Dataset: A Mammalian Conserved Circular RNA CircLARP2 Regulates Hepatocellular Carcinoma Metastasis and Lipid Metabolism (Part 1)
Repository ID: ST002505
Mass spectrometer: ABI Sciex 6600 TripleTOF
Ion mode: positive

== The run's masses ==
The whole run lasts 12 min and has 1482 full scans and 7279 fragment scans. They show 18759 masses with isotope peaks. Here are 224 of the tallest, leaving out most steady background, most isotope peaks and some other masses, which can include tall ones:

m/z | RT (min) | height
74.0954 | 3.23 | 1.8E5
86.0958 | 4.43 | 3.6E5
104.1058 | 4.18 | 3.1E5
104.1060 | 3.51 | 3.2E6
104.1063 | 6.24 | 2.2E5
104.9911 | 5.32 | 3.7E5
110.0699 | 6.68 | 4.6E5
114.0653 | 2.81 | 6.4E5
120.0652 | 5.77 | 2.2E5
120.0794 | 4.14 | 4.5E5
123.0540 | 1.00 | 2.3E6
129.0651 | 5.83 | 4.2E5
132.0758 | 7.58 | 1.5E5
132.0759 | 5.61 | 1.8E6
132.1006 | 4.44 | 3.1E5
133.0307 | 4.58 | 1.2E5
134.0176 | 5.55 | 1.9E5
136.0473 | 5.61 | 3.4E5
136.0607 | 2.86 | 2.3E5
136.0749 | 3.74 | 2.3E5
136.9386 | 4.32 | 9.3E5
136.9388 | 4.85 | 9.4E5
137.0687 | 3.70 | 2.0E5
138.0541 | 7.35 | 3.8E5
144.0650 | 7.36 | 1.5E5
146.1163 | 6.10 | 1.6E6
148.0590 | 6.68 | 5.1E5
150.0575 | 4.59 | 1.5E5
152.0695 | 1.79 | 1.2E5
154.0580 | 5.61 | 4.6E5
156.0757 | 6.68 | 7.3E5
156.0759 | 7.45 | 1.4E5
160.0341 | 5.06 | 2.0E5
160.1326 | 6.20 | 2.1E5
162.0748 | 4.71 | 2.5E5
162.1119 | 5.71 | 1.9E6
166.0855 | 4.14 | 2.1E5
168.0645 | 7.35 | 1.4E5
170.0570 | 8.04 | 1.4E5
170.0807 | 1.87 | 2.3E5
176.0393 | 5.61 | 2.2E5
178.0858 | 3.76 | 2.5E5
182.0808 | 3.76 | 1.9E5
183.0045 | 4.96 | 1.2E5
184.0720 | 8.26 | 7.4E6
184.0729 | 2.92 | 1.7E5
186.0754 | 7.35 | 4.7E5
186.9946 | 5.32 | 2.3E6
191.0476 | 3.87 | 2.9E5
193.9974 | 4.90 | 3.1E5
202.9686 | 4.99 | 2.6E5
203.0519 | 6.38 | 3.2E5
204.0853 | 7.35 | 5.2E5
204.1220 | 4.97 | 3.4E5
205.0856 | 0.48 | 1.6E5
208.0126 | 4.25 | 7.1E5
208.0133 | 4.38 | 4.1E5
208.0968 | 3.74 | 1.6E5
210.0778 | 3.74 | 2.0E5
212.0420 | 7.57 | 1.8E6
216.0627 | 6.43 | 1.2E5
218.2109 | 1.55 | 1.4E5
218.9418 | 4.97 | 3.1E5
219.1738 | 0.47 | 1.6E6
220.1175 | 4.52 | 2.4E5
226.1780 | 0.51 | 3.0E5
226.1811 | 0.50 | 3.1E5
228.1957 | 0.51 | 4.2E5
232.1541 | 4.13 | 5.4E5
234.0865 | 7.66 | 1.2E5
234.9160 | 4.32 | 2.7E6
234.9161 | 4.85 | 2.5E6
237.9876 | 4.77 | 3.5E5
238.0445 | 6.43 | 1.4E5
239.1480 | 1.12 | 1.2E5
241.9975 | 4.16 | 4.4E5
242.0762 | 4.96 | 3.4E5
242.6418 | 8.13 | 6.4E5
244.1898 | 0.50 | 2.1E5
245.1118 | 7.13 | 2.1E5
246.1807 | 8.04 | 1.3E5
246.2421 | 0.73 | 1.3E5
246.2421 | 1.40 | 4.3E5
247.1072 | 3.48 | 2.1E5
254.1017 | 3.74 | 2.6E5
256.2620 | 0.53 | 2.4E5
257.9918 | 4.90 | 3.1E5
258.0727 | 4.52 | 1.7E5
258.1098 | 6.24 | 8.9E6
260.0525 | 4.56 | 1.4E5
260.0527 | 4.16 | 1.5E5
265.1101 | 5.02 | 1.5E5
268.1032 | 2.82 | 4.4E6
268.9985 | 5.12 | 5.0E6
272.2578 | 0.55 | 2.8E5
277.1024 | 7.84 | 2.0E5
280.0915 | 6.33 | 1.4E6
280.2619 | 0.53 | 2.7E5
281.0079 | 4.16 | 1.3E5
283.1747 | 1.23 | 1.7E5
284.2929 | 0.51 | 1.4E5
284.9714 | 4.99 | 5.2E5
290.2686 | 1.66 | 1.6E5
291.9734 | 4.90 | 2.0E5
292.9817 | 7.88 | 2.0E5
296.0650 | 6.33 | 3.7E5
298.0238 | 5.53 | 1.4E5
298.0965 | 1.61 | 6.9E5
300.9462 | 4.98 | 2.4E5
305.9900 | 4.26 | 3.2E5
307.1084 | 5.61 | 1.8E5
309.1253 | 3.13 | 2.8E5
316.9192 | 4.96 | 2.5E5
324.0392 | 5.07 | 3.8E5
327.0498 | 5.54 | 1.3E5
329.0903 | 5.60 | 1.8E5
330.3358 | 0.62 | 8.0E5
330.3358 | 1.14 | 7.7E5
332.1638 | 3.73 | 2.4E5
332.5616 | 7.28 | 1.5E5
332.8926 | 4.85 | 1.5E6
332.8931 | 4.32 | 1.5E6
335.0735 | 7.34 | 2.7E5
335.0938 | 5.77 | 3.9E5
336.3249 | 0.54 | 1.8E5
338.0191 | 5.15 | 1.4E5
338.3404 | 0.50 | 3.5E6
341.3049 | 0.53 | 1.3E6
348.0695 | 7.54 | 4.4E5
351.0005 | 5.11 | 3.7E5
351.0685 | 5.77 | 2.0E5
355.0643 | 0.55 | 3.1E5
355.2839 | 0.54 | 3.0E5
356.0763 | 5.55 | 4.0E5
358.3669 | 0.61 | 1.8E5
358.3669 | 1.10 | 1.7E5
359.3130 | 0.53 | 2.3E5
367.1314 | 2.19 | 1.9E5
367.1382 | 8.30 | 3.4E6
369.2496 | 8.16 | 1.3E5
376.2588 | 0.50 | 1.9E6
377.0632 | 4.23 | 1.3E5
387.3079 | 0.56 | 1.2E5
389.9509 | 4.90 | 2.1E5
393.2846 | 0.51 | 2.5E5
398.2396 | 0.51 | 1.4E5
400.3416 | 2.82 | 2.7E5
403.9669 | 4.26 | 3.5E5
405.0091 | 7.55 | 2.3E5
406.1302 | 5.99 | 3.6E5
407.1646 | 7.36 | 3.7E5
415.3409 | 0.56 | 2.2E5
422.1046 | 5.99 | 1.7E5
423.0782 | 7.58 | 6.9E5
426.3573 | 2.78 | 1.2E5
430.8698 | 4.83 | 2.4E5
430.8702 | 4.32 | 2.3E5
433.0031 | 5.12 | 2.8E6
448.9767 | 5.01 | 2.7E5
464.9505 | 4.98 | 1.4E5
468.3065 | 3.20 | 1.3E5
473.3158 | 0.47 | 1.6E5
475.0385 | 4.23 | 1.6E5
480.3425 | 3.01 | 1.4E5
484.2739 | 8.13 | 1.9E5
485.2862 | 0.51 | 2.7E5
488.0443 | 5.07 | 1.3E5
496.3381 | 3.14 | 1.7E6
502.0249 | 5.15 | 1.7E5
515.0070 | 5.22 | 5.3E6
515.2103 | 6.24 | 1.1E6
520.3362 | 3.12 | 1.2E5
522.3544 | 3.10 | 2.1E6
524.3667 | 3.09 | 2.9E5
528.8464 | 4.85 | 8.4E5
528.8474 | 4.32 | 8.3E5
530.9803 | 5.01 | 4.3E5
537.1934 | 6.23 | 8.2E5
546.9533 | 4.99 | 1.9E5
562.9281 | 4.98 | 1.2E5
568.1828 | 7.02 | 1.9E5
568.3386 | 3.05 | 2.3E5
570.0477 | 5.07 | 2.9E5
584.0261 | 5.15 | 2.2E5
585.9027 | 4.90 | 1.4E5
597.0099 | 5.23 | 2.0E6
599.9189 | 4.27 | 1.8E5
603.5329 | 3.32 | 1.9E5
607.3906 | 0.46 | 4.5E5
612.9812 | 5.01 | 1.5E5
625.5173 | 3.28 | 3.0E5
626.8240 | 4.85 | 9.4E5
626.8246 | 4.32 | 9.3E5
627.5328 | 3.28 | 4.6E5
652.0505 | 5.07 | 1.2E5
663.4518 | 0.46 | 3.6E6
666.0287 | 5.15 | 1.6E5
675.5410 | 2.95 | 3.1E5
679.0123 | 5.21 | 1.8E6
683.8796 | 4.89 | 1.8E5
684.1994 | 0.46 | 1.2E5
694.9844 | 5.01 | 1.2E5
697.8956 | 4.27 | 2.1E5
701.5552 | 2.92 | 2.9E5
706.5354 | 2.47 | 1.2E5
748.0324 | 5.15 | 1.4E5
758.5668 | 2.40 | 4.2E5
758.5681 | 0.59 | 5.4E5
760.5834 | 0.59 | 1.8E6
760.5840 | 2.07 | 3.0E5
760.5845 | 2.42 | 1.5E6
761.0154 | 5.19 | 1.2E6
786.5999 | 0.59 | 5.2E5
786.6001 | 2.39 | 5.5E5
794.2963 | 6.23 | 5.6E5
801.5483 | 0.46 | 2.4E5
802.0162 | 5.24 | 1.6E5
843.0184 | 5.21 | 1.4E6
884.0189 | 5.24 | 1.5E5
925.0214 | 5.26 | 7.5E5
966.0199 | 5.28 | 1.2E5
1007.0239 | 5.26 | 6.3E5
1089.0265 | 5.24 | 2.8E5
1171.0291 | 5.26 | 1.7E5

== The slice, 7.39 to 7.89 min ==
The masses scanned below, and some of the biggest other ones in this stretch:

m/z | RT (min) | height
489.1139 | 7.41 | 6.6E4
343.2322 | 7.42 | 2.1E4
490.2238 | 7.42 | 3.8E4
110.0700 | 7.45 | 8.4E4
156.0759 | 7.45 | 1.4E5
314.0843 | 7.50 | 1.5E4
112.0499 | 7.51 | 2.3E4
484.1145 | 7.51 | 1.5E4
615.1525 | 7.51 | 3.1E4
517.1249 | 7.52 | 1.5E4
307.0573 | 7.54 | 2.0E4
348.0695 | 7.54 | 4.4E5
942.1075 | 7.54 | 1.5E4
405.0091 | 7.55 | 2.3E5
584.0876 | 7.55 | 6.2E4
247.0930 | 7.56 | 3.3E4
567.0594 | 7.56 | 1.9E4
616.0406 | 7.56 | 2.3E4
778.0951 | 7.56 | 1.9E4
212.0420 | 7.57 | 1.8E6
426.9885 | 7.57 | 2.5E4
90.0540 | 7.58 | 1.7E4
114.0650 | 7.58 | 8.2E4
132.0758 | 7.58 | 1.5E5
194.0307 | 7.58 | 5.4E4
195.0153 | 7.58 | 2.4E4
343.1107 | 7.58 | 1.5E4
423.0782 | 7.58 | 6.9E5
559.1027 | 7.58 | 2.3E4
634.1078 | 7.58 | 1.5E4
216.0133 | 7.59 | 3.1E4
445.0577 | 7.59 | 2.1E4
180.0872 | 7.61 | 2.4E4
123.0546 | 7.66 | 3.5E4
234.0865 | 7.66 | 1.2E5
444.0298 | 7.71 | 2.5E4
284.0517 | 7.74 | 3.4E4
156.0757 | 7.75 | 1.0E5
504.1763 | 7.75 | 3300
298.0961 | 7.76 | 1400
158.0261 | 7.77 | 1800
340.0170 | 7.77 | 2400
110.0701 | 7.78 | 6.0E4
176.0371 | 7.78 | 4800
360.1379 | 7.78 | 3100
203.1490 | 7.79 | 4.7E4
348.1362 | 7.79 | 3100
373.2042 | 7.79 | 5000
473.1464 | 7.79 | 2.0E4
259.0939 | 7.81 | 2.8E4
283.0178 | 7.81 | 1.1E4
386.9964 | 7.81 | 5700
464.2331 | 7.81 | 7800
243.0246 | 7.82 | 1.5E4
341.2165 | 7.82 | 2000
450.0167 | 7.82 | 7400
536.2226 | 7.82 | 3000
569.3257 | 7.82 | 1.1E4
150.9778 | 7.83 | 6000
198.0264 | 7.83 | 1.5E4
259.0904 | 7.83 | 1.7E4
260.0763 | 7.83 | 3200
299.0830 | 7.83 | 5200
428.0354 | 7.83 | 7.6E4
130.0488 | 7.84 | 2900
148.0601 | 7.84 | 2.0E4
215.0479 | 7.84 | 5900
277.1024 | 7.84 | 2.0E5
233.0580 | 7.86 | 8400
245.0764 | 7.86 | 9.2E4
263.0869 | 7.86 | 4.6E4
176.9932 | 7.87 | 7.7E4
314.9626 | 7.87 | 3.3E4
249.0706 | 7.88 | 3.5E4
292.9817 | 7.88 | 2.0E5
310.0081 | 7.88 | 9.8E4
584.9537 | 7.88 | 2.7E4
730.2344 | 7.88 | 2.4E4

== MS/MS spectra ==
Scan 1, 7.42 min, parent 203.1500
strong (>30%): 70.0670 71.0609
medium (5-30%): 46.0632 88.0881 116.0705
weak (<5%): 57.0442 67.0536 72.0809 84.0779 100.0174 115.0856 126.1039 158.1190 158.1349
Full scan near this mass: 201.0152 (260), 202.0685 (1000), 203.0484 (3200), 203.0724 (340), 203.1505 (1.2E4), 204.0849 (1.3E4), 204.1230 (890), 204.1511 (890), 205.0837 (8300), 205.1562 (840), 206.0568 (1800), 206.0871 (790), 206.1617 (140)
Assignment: Composition C8H19N4O2+; not identified further. A better scan would help confirm this. Much of the strong signal is not assigned to this ion.

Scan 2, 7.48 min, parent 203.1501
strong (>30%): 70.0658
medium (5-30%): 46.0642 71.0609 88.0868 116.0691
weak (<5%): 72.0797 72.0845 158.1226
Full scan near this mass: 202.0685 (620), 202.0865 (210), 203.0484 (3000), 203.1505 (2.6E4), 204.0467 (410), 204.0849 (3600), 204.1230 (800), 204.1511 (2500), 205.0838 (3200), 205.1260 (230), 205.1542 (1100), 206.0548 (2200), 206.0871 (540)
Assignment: Ion C8H19N4O2+, likely [M+H]+ of C8H18N4O2; structure open. Estimated probability 0.98. Class: Carboxylic acids and derivatives.
Annotated peaks:
  m/z 46.0642 C2H8N+
  m/z 70.0658 C4H8N+
  m/z 71.0609 C3H7N2+
  m/z 88.0868 C3H10N3+

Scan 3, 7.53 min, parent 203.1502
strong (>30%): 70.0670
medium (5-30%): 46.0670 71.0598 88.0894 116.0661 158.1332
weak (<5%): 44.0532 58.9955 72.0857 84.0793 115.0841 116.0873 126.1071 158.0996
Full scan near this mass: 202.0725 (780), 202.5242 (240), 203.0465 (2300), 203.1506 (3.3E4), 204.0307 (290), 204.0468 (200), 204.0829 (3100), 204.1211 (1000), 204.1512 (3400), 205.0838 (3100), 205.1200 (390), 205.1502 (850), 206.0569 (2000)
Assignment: Composition C8H19N4O2+; not identified further. A better scan would help confirm this. Much of the strong signal is not assigned to this ion.

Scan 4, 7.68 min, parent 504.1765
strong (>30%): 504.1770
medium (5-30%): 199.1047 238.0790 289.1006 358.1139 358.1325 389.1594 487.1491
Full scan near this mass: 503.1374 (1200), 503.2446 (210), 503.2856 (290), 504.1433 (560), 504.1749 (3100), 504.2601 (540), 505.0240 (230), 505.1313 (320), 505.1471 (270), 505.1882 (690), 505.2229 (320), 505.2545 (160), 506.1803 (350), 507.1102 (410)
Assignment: Tentative composition C18H31N3NaO12+. This ion alone may not settle the call. Estimated probability 0.74.
Annotated peaks:
  m/z 199.1047 C7H16N2NaO3+
  m/z 238.0790 C8H13N3NaO4+
  m/z 358.1139 C15H20NO9+
  m/z 358.1325 C12H24NO11+
  m/z 487.1491 C18H28N2NaO12+ (NH3 lost)
  m/z 504.1770 C18H31N3NaO12+ precursor

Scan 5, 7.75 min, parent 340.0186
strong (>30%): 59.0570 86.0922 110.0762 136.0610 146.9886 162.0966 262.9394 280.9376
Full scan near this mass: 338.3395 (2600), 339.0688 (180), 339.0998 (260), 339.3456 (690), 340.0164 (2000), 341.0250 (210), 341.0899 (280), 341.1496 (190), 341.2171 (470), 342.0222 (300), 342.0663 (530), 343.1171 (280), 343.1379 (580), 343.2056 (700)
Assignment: Composition C8H16KNO9P+; not identified further. This ion alone may not settle the call. Much of the strong signal is not assigned to this ion.

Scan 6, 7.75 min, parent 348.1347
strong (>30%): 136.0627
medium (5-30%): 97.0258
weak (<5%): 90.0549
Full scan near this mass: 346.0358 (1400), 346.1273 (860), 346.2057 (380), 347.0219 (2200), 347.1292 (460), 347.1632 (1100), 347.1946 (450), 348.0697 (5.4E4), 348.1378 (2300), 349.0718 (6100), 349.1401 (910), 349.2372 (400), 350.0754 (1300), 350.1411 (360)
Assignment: Candidate ion formulas, none certain: C20H18N3O3+ 0.19. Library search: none. The spectrum may be mixed.

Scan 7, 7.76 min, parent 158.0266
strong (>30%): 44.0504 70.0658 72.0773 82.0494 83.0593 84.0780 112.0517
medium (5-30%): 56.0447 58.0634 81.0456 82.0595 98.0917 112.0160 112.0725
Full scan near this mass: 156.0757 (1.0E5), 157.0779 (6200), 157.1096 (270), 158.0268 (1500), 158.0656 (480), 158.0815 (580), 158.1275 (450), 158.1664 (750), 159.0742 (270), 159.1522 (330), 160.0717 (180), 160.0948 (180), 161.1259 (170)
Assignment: Fragments with one fitting formula: 81.0456 C4H5N2+, 70.0658 C4H8N+, 44.0504 C2H6N+. Commonly read as 70.0658 (proline immonium), though other structures fit. Formula: undetermined. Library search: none. The spectrum may be mixed.

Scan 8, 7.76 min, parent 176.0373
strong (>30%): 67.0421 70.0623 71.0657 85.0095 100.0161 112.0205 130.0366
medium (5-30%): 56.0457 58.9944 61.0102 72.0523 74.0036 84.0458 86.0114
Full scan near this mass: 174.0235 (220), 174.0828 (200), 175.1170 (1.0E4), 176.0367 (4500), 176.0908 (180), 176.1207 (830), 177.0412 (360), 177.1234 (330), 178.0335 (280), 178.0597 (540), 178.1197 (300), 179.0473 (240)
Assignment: Tentative composition C6H10NO3S+. The call may need more than this one scan. Estimated probability 0.82.
Annotated peaks:
  m/z 58.9944 C2H3S+
  m/z 61.0102 C2H5S+
  m/z 84.0458 C4H6NO+ (C2H4O2S lost)
  m/z 85.0095 C4H5S+ (C2H5NO3 lost)
  m/z 112.0205 C5H6NS+ (CH2O2 + H2O lost)
Candidates for C6H9NO3S [M+H]+, with the chance of each:
  10% 2-acetyl-1,3-thiazolidine-4-carboxylic acid, CC(=O)C1NC(C(=O)O)CS1
  90% something else

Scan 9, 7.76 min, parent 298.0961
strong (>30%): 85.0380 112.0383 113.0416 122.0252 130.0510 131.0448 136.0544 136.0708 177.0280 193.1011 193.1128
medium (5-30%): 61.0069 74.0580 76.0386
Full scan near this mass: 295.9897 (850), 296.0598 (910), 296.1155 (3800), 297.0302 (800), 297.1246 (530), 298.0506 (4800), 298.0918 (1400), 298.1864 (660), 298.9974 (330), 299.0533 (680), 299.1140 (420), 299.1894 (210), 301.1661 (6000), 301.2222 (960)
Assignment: Fragments with one fitting formula: 76.0386 C2H6NO2+. Formula: undetermined. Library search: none.

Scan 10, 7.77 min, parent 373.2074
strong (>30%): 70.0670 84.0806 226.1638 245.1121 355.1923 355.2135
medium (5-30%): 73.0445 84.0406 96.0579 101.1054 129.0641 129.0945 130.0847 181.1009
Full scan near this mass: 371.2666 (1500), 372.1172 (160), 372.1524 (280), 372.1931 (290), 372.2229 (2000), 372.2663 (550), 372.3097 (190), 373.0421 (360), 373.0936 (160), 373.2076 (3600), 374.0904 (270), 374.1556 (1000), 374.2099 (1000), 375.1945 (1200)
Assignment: Tentative composition C16H29N4O6+. Estimated probability 0.87.
Annotated peaks:
  m/z 84.0806 C5H10N+
  m/z 181.1009 C14H13+
  m/z 245.1121 C10H17N2O5+
Candidates for C16H28N4O6 [M+H]+, with the chance of each:
  15% Lys-Pro-Glu, NCCCCC(N)C(=O)N1CCCC1C(=O)NC(CCC(=O)O)C(=O)O
  85% something else

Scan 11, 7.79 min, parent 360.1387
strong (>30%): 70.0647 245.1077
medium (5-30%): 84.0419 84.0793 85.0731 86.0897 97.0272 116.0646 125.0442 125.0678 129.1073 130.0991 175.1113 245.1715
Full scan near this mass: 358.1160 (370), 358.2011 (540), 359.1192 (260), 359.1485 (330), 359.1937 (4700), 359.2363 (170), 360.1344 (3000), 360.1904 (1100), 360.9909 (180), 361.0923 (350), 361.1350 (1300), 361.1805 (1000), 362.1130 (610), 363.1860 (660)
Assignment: Fragments with one fitting formula: 84.0793 C5H10N+, 70.0647 C4H8N+. Commonly read as 70.0647 (proline immonium), though other structures fit. Formula: undetermined. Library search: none.

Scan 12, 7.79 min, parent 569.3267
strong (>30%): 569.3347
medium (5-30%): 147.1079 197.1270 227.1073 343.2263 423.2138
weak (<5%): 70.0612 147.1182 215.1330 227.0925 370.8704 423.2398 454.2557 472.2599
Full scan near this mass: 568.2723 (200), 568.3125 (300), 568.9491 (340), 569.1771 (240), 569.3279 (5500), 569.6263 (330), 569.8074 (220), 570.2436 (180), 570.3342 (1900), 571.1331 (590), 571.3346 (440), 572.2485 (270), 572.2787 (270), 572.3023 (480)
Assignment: Candidate ion formulas, none certain: C35H42FN4O2+ 0.09. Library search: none.

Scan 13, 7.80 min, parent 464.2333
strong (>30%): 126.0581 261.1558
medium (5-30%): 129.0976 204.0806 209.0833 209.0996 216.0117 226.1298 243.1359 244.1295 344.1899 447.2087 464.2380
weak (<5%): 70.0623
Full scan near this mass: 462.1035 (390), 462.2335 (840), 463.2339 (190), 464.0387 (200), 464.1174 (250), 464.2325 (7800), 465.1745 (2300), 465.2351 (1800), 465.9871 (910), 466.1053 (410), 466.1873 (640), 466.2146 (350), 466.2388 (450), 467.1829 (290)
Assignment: Tentative composition C18H34N5O9+. Estimated probability 0.58.
Annotated peaks:
  m/z 204.0806 C15H10N+
  m/z 244.1295 C10H18N3O4+
  m/z 261.1558 C10H21N4O4+
  m/z 447.2087 C18H31N4O9+ (NH3 lost)
  m/z 464.2380 C18H34N5O9+ precursor
Candidates for C18H33N5O9 [M+H]+, with the chance of each:
  11% CC(=O)NC1C(NC(=O)CC(N)C(=O)NC(CCCCN)C(=O)O)OC(CO)C(O)C1O (in silico)
  3% CC(=O)NC1C(NC(=O)CC(NC(=O)C(N)CCCCN)C(=O)O)OC(CO)C(O)C1O (in silico)
  86% something else

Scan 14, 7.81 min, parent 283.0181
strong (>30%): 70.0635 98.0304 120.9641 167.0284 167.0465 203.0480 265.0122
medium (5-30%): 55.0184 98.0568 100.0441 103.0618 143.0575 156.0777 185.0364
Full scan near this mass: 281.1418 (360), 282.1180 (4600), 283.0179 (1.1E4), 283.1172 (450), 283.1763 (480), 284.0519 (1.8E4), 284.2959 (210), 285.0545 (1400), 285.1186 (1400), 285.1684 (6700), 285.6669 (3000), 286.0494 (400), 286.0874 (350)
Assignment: Losses from the precursor: C6H10O5 to 120.9641. Fragments with one fitting formula: 55.0184 C3H3O+. Formula: undetermined. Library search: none.

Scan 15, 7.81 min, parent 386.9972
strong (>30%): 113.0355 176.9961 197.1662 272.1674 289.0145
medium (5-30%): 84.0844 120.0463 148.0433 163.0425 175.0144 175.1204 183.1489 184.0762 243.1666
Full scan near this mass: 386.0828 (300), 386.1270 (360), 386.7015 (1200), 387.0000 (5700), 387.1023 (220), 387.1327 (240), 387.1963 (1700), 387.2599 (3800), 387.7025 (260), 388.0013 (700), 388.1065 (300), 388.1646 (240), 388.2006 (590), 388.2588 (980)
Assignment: Tentative composition C9H13N2O11P2+. This ion alone may not settle the call. Much of the strong signal is not assigned to this ion. The spectrum may be mixed.

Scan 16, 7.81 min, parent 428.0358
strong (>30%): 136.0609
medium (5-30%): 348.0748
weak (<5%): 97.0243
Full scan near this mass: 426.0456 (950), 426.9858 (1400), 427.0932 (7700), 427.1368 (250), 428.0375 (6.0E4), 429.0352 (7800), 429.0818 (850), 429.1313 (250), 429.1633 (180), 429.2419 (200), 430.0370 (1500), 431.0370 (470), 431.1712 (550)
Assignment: [M+H]+, C10H15N5O10P2, C(OP(=O)(O)OP(=O)(O)O)C1OC(n2cnc3c(N)ncnc32)C(O)C1O, Adenosine 5'-diphosphate [level 2] Alternative with the same formula: Adenosine 3',5'-diphosphate (Nc1ncnc2c1ncn2C1OC(COP(=O)(O)O)C(OP(=O)(O)O)C1O). Class: Purine nucleotides.

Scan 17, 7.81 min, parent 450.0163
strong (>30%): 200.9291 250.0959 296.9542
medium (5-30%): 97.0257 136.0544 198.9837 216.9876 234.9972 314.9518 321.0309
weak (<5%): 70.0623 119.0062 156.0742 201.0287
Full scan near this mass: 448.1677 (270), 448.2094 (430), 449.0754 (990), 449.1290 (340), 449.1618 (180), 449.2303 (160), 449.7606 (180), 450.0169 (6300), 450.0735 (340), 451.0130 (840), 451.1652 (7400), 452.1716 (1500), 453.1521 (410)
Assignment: Appears at about the same time as scan 16, and together they fit one molecule, C10H15N5O10P2, as [M+H]+ there and [M+Na]+ here. Likely Adenosine 5'-diphosphate, Nc1ncnc2c1ncn2C1OC(COP(=O)(O)OP(=O)(O)O)C(O)C1O (C10H15N5O10P2, [M+Na]+).

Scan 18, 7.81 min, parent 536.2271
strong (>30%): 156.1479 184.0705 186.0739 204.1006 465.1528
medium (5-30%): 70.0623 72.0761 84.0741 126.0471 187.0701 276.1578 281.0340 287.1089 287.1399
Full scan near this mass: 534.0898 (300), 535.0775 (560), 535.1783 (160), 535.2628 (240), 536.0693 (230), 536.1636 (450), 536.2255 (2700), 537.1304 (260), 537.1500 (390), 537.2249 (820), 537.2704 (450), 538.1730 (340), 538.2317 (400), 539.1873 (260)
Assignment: Fragments with one fitting formula: 156.1479 C8H18N3+. Formula: undetermined. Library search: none.

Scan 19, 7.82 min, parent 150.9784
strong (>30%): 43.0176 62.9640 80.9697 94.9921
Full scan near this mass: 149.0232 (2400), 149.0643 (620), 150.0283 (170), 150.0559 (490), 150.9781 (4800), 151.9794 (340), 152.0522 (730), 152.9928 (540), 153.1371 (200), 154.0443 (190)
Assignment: Tentative composition C5H4KO3+. This ion alone may not settle the call. Estimated probability 0.74.
Annotated peaks:
  m/z 43.0176 C2H3O+
  m/z 62.9640 C2K+ (C3H4O3 lost)

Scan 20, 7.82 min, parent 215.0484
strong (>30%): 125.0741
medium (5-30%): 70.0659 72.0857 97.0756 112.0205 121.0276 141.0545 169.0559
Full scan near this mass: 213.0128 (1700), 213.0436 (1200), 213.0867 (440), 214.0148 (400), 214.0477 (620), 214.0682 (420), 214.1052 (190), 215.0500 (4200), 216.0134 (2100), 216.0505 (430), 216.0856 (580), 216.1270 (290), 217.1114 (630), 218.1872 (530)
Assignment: Tentative composition C8H11N2O3S+. The call may need more than this one scan. Much of the strong signal is not assigned to this ion.

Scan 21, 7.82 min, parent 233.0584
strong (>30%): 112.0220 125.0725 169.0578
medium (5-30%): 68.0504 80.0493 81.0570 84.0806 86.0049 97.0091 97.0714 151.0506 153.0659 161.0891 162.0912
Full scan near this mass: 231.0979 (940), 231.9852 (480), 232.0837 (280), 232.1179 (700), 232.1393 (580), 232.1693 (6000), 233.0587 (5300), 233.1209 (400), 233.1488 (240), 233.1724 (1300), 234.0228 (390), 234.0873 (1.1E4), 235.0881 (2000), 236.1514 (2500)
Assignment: Tentative composition C8H13N2O4S+. The call may need more than this one scan. Estimated probability 0.51.
Annotated peaks:
  m/z 68.0504 C4H6N+
  m/z 80.0493 C5H6N+
  m/z 84.0806 C5H10N+
  m/z 86.0049 C3H4NS+
  m/z 97.0091 C5H5S+
  m/z 112.0220 C5H6NS+
  m/z 151.0506 C7H7N2O2+
  m/z 153.0659 C7H9N2O2+ (CH4O2S lost)

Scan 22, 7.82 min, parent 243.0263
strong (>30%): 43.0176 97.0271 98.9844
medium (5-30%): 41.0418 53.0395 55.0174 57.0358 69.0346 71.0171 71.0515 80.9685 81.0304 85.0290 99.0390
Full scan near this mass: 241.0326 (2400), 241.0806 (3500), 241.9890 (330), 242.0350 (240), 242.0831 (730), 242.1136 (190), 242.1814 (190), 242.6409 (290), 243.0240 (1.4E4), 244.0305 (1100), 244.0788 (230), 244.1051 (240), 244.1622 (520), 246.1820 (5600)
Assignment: Ion C6H12O8P+, likely [M+H]+ of C6H11O8P; structure open. Estimated probability 0.70.
Annotated peaks:
  m/z 43.0176 C2H3O+
  m/z 53.0395 C4H5+
  m/z 55.0174 C3H3O+
  m/z 69.0346 C4H5O+
  m/z 85.0290 C4H5O2+
  m/z 97.0271 C5H5O2+
  m/z 98.9844 H4O4P+
Candidates, with the chance of each:
  15% fructose 1-phosphate, O=C(COP(=O)(O)O)C(O)C(O)C(O)CO as [M+H-H2O]+
  9% O=C1COP(=O)(O)OCC(O)C(O)C1O as [M+H]+
  76% something else

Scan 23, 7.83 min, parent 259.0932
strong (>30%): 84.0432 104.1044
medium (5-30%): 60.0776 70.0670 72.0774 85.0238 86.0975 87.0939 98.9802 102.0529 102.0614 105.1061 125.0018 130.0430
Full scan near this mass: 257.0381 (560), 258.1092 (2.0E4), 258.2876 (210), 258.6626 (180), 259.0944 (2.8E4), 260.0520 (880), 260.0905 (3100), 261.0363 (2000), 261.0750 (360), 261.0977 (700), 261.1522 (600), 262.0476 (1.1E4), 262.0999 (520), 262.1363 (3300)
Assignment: Composition C10H15N2O6+; not identified further. This ion alone may not settle the call.

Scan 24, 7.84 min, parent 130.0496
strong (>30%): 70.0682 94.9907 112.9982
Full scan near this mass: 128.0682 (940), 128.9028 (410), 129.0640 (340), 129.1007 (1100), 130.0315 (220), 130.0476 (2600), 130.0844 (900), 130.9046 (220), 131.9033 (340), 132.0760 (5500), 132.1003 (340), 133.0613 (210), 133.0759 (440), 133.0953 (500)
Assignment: Tentative composition C5H8NO3+. Much of the strong signal is not assigned to this ion.

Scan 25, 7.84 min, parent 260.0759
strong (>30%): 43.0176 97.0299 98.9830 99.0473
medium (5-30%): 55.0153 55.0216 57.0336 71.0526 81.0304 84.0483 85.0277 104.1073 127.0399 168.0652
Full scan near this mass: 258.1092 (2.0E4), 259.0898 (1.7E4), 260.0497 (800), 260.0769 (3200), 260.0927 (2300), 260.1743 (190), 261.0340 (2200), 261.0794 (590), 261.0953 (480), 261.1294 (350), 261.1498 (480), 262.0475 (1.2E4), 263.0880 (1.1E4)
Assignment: Composition C10H14NO7+; not identified further. This ion alone may not settle the call. Much of the strong signal is not assigned to this ion. The spectrum may be mixed.

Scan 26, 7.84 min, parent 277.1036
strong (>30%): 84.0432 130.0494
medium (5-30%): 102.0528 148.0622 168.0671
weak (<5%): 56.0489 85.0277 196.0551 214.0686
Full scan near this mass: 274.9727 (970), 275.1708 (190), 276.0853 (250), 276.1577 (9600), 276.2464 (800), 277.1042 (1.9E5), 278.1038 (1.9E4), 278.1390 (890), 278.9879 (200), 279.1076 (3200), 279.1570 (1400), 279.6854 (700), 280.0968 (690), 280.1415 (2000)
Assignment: Likely .gamma.-Glutamyl-L-glutamic Acid, NC(CCC(=O)NC(CCC(=O)O)C(=O)O)C(=O)O (C10H16N2O7, [M+H]+). Estimated probability 0.83. Class: Carboxylic acids and derivatives.
Annotated peaks:
  m/z 84.0432 C4H6NO+
  m/z 130.0494 C5H8NO3+ (*C(=O)CCC(N)C(=O)O)
Candidates for C10H16N2O7 [M+H]+, with the chance of each:
  83% .gamma.-Glutamyl-L-glutamic Acid, NC(CCC(=O)NC(CCC(=O)O)C(=O)O)C(=O)O
  5% Glu-glu, NC(CCC(=O)O)C(=O)NC(CCC(=O)O)C(=O)O
  12% something else

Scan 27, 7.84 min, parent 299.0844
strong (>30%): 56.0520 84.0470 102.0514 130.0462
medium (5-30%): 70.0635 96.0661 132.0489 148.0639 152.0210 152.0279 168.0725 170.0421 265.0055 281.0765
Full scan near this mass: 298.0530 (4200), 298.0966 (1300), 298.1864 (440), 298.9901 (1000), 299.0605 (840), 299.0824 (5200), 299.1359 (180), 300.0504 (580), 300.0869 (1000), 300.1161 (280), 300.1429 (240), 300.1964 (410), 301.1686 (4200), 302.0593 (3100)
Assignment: Elutes with scan 26, and together they fit one molecule, C10H16N2O7, as [M+H]+ there and [M+Na]+ here. So this ion is probably C10H16N2NaO7+.

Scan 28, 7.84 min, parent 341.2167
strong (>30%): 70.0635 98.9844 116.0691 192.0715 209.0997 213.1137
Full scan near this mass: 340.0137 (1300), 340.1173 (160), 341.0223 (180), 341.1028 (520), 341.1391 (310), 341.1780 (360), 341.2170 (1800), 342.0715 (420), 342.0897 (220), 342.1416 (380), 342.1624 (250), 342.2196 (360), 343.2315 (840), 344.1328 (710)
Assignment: Tentative composition C16H29N4O4+. A better scan would help confirm this.

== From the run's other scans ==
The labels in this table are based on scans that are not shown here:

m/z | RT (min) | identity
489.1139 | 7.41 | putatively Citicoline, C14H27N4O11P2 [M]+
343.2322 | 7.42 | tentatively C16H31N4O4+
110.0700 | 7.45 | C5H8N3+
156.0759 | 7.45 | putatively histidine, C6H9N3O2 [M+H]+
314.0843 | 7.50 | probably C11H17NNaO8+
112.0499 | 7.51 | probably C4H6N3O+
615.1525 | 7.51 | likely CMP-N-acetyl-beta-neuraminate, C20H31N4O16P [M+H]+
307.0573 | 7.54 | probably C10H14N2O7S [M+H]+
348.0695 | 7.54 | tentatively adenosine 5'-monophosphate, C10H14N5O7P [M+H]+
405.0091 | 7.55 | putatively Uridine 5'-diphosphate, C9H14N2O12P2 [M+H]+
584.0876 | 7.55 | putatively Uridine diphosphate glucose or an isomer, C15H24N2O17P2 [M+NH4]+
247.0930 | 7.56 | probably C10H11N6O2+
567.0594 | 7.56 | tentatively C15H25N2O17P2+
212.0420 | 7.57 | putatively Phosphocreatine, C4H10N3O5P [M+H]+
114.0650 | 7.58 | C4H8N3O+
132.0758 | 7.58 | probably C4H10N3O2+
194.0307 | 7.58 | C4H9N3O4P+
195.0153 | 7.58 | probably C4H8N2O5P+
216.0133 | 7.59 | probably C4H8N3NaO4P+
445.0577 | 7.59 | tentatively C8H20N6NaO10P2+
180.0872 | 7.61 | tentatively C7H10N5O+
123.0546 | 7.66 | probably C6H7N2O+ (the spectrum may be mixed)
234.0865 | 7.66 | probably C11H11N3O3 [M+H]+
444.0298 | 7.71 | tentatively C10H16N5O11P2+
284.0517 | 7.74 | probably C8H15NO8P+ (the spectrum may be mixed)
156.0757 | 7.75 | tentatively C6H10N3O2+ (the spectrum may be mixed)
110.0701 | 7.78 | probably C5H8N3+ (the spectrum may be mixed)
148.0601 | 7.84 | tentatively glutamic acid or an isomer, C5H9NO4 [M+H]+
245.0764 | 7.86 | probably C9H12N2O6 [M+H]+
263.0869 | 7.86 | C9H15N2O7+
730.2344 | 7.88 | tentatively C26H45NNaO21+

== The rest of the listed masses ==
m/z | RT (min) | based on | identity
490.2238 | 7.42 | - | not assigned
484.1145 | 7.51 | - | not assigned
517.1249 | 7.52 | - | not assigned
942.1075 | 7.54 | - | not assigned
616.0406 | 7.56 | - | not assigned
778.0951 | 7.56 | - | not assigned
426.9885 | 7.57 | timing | probably [M+Na]+ of the molecule that gives 405.0091 (putatively Uridine 5'-diphosphate)
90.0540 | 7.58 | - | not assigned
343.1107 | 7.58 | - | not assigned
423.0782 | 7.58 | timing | probably [2M+H]+ of the molecule that gives 212.0420 (putatively Phosphocreatine)
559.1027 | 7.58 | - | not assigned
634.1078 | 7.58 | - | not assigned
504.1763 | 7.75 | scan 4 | tentatively C18H31N3NaO12+
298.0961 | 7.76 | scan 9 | not assigned
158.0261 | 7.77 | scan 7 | not assigned
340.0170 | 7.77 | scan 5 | probably C8H16KNO9P+ (the spectrum may be mixed)
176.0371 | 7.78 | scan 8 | tentatively C6H10NO3S+
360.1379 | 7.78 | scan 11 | not assigned
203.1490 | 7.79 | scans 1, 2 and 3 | probably C8H18N4O2 [M+H]+
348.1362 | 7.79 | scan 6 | not assigned
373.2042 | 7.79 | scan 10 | tentatively C16H29N4O6+
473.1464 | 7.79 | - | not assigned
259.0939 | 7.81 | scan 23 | probably C10H15N2O6+
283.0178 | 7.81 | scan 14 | not assigned
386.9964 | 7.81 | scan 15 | tentatively C9H13N2O11P2+ (the spectrum may be mixed)
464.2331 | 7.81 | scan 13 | tentatively C18H34N5O9+
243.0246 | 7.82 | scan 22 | probably C6H11O8P [M+H]+
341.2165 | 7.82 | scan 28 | tentatively C16H29N4O4+
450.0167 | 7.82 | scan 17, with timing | probably [M+Na]+ of the molecule that gives 428.0354 (putatively Adenosine 5'-diphosphate or an isomer)
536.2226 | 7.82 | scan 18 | not assigned
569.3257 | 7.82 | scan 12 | not assigned
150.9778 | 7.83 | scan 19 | tentatively C5H4KO3+
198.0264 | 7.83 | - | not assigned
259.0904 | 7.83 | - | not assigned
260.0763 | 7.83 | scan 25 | probably C10H14NO7+ (the spectrum may be mixed)
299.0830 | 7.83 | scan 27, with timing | probably [M+Na]+ of the molecule that gives 277.1024 (likely .gamma.-Glutamyl-L-glutamic Acid)
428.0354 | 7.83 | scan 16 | putatively Adenosine 5'-diphosphate or an isomer, C10H15N5O10P2 [M+H]+
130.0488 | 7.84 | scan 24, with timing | C5H8NO3+, probably an in-source fragment of the molecule that gives 277.1024 (likely .gamma.-Glutamyl-L-glutamic Acid)
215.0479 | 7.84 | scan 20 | tentatively C8H11N2O3S+ (the spectrum may be mixed)
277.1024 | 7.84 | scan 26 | likely .gamma.-Glutamyl-L-glutamic Acid, C10H16N2O7 [M+H]+
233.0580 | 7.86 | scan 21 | tentatively C8H13N2O4S+
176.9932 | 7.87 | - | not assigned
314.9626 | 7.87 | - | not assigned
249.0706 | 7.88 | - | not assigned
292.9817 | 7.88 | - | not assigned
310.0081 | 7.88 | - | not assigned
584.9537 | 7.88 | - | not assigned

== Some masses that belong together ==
- At 7.55 min, 2 masses probably come from one molecule, putatively Uridine 5'-diphosphate (C9H14N2O12P2): 405.0091 [M+H]+ and 426.9885 [M+Na]+.
- At 7.57 min, 2 masses probably come from one molecule, putatively Phosphocreatine (C4H10N3O5P): 212.0420 [M+H]+ and 423.0782 [2M+H]+.
- At 7.83 min, 2 masses probably come from one molecule, putatively Adenosine 5'-diphosphate or an isomer (C10H15N5O10P2): 428.0354 [M+H]+ and 450.0167 [M+Na]+.
- At 7.84 min, 3 masses probably come from one molecule, likely .gamma.-Glutamyl-L-glutamic Acid (C10H16N2O7): 277.1024 [M+H]+, 299.0830 [M+Na]+ and 130.0488 fragment.